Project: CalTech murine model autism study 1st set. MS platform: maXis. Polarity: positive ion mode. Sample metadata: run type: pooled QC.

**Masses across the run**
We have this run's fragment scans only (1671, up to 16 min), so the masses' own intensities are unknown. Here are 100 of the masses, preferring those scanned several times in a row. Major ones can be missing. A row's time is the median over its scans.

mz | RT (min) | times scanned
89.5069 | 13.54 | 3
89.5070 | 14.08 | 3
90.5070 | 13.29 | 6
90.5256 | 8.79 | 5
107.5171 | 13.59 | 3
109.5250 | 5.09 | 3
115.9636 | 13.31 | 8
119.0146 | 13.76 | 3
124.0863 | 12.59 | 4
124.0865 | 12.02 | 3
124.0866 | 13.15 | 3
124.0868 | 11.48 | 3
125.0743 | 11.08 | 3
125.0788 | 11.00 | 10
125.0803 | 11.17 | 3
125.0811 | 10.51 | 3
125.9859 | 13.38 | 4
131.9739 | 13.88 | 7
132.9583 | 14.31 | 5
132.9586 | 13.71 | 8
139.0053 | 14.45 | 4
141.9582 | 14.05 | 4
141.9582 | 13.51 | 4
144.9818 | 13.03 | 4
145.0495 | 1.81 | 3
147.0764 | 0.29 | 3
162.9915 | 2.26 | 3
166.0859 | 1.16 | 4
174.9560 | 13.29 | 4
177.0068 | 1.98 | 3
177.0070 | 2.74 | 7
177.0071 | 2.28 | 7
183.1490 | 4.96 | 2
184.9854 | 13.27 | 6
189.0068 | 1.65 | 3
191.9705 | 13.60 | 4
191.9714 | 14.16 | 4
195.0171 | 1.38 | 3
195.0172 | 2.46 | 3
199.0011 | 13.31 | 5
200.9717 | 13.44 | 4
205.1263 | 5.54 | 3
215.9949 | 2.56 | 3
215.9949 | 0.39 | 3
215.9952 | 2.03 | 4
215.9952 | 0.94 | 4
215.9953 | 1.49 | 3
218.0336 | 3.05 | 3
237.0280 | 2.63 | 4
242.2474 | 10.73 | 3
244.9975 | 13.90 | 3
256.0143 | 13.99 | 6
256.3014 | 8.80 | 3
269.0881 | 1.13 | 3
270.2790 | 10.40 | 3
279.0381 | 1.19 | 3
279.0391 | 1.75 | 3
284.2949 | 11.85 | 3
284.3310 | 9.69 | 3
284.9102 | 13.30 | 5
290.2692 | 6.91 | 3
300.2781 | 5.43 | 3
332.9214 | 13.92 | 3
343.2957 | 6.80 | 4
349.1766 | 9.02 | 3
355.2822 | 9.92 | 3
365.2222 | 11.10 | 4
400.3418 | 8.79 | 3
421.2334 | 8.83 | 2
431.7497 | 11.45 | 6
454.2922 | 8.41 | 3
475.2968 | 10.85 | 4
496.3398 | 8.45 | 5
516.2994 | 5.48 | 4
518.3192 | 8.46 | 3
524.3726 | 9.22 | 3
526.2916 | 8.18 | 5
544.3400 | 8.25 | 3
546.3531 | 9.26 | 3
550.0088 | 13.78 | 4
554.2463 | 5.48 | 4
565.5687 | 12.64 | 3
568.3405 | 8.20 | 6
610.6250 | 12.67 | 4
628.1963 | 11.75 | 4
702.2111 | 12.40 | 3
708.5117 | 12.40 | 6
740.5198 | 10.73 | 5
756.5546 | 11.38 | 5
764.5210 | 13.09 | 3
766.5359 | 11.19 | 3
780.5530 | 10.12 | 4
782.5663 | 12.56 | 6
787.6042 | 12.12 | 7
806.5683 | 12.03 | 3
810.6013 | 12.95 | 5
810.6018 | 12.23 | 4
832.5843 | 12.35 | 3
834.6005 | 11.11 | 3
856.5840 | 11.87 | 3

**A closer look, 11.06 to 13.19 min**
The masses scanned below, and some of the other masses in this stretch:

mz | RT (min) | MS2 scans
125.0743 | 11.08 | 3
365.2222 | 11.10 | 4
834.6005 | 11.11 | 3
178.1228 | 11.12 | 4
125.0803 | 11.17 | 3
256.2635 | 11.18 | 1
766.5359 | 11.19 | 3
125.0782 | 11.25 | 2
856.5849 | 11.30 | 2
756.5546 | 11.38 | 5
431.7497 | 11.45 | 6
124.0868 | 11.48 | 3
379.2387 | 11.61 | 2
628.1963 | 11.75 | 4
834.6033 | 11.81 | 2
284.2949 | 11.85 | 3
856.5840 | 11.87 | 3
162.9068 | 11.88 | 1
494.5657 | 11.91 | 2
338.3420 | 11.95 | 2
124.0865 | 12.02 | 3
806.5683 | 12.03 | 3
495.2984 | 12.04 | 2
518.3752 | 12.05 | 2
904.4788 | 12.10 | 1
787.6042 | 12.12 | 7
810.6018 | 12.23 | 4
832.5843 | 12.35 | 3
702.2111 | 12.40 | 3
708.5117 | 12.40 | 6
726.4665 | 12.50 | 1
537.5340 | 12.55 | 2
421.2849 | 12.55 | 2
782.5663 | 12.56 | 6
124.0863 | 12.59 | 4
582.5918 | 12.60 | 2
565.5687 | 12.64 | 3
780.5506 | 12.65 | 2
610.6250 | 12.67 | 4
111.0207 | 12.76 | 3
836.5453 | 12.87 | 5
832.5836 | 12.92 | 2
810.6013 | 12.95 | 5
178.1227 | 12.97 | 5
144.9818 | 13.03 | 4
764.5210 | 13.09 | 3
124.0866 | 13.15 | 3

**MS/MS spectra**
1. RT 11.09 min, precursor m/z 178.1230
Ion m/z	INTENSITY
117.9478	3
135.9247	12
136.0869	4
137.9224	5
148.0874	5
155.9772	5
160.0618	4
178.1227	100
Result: Ion formula probably C11H16NO+.

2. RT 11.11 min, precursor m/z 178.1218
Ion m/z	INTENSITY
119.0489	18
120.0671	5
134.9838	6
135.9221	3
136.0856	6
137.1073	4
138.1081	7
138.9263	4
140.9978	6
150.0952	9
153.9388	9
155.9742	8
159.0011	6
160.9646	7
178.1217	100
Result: The ion is C11H16NO+. This scan alone may not settle the call.

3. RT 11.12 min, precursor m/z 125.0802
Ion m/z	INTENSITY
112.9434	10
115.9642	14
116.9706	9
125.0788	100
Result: Reads as inorganic or metal-containing ion. This scan alone may not settle the call.

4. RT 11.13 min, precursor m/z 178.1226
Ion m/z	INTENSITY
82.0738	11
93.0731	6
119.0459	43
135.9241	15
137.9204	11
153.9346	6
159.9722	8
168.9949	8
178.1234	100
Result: Ion formula probably C11H16NO+. This scan alone may not settle the call.

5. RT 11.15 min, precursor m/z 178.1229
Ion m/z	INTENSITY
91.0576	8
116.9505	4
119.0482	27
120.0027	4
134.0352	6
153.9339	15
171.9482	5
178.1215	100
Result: The ion is C11H16NO+.

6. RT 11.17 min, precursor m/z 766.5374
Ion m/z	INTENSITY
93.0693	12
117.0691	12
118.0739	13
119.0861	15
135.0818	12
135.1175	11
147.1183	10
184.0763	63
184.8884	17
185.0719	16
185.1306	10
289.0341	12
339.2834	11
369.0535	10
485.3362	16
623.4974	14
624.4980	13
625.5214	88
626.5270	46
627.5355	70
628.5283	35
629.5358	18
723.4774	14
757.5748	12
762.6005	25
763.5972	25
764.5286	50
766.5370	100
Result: Ion formula probably C43H77NO8P+. Class: Glycerophospholipids.
Assigned peaks:
  93.0693 C7H9+
  117.0691 C9H9+
  119.0861 C9H11+
  135.1175 C10H15+
  184.0763 C12H10NO+
  185.1306 C14H17+
  485.3362 C27H50O5P+
  625.5214 C41H69O4+
  626.5270 C37H73NO4P+
  627.5355 C41H71O4+
  628.5283 C40H70NO4+
  723.4774 C40H70NO8P+•
  766.5370 C43H77NO8P+ (precursor)

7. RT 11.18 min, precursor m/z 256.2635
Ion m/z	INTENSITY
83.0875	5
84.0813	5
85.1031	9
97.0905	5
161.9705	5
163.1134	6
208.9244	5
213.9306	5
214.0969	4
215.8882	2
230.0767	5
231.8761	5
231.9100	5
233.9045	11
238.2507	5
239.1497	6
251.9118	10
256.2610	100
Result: Ion formula probably C16H34NO+. This spectrum alone may not be enough to confirm it.

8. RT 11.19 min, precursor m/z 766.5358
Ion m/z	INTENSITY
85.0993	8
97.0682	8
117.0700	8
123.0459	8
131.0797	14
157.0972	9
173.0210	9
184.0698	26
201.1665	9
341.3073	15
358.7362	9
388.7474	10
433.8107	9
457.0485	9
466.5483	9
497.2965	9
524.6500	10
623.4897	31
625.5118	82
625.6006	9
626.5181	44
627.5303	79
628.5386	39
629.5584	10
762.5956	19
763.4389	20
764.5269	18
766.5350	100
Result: Ion formula probably C43H77NO8P+.

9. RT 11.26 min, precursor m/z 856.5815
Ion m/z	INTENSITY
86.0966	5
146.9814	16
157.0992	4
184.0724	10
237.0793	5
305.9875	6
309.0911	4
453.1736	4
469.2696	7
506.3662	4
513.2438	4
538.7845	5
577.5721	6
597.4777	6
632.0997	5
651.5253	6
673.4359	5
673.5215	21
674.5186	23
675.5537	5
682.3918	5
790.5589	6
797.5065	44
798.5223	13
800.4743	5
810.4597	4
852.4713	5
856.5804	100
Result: Ion C48H84NNaO8P+, likely [M+Na]+ of C48H84NO8P; structure open. Class: Glycerophospholipids.
Assigned peaks:
  86.0966 C5H12N+
  146.9814 C2H5NaO4P+
  577.5721 C42H73+
  797.5065 C45H75NaO8P+ (loss of C3H9N)
  856.5804 C48H84NNaO8P+ (precursor)

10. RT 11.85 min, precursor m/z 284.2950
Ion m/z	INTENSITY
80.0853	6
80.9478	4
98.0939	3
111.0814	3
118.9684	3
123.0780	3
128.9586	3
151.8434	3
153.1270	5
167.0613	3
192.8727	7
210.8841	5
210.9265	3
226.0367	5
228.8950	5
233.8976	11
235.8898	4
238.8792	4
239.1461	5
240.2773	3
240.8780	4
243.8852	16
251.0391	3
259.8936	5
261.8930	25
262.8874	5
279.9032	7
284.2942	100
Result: Ion formula probably C18H38NO+.

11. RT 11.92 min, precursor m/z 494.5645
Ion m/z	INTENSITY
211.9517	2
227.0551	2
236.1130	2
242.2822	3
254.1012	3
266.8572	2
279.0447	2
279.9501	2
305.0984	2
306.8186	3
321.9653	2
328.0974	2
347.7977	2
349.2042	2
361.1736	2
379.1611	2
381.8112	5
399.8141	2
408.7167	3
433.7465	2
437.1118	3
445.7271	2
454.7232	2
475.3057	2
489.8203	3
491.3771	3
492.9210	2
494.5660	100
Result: Ion formula probably C34H72N+.

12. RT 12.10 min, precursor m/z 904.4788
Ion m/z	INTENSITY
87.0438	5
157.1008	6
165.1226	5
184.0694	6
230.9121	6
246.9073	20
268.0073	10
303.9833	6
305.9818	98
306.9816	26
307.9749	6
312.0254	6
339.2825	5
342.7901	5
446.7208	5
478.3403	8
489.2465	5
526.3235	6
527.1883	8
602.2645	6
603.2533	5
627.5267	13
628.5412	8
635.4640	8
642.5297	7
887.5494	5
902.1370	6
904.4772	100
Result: Formula: undetermined. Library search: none.

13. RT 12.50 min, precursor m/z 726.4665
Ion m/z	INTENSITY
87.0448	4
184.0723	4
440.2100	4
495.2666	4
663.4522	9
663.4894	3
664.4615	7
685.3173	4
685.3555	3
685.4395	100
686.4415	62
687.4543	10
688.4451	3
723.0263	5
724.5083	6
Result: Ranked ion formulas (unconfirmed): C35H68NO14+, score 0.32. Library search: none.

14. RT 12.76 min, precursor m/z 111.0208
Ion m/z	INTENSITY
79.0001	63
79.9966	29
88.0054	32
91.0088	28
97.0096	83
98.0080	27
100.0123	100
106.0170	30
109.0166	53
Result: Ion formula probably C2H8O3P+. This scan alone may not settle the call. Some main peaks are unassigned, so the spectrum may be mixed.

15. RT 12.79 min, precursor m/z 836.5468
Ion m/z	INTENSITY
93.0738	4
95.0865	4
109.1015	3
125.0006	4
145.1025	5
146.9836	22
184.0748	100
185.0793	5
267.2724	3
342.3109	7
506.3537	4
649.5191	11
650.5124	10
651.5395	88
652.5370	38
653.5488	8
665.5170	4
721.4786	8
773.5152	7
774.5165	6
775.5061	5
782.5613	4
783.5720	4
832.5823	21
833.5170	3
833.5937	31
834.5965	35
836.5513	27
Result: Ion C46H79NO10P+, likely [M+H]+ of C46H78NO10P; structure open.

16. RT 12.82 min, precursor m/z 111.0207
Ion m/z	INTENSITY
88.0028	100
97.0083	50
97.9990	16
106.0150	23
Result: Ion formula probably C2H8O3P+. This scan alone may not settle the call. Some main peaks are unassigned, so the spectrum may be mixed.

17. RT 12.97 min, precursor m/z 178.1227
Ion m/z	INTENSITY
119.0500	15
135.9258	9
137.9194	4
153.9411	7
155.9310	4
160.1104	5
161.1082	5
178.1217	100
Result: The ion is C11H16NO+. This scan alone may not settle the call.

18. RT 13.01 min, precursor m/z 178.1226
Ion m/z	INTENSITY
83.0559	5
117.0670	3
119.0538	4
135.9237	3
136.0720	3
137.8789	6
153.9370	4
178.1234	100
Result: Ion formula probably C11H16NO+.

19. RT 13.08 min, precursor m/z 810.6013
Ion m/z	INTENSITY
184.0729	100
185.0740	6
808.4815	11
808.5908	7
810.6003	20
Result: PC 38:4, C46H84NO8P, [M+H]+; phosphatidylcholine by its class-specific fragments. Sum composition; the individual chains are not resolved.
Assigned peaks:
  184.0729 C5H15NO4P+
  810.6003 C46H85NO8P+ (precursor)

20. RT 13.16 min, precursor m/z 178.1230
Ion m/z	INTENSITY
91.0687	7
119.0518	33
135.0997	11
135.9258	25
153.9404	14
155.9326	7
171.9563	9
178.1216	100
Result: The ion is C11H16NO+. This scan alone may not settle the call.

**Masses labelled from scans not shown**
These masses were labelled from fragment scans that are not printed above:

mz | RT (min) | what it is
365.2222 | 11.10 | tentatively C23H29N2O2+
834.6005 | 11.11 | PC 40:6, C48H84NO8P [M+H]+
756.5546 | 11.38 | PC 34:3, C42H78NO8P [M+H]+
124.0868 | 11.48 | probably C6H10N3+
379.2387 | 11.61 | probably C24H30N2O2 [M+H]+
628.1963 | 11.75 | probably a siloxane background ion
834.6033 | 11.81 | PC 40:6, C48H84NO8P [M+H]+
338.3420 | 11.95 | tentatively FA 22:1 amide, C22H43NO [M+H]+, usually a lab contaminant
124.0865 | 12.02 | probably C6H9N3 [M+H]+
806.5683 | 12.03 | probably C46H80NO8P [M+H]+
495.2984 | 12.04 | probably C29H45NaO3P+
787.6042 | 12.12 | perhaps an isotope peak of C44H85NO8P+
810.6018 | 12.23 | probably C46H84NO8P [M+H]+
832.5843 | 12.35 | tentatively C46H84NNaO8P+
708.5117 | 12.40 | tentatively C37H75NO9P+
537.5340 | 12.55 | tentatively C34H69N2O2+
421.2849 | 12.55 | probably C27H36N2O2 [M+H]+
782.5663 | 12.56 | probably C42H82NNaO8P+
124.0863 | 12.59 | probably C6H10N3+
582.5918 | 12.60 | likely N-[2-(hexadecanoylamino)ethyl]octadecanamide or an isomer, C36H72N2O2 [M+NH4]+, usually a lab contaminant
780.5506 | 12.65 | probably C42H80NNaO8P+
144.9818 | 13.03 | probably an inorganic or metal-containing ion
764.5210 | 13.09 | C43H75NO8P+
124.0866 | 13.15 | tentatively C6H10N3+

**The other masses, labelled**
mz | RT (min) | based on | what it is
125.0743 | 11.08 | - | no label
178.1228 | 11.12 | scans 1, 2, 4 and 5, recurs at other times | tentatively C11H16NO+ (perhaps background, or a peak's tail)
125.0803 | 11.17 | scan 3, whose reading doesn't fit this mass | no label
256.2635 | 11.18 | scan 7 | tentatively C16H34NO+
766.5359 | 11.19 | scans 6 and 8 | tentatively C43H77NO8P+
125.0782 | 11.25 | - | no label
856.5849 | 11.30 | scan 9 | probably C48H84NO8P [M+Na]+
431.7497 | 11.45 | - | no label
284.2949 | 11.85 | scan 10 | tentatively C18H38NO+
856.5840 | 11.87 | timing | probably [M+Na]+ of the molecule that gives 834.6033 (PC 40:6)
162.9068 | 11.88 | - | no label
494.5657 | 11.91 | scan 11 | tentatively C34H72N+
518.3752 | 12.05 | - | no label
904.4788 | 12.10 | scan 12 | no label
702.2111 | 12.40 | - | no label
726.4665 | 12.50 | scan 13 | no label
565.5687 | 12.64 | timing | probably [M+H]+ of the molecule that gives 582.5918 (likely N-[2-(hexadecanoylamino)ethyl]octadecanamide or an isomer), usually a lab contaminant
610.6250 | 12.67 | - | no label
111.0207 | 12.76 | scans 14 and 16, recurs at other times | tentatively C2H8O3P+ (the spectrum may be mixed) (perhaps background, or a peak's tail)
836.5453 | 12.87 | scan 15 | probably C46H78NO10P [M+H]+
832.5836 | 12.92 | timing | probably [M+Na]+ of the molecule that gives 810.6013 (PC 38:4)
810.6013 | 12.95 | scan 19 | PC 38:4, C46H84NO8P [M+H]+
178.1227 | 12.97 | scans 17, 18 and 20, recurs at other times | probably C11H16NO+ (perhaps background, or a peak's tail)

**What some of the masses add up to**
- At 11.81 min, 2 masses probably come from one molecule, PC 40:6 (C48H84NO8P): 834.6033 [M+H]+ and 856.5840 [M+Na]+.
- At 12.60 min, 2 masses probably come from one molecule, likely N-[2-(hexadecanoylamino)ethyl]octadecanamide or an isomer (C36H72N2O2), usually a lab contaminant: 582.5918 [M+NH4]+ and 565.5687 [M+H]+.
- At 12.95 min, 2 masses probably come from one molecule, PC 38:4 (C46H84NO8P): 810.6013 [M+H]+ and 832.5836 [M+Na]+.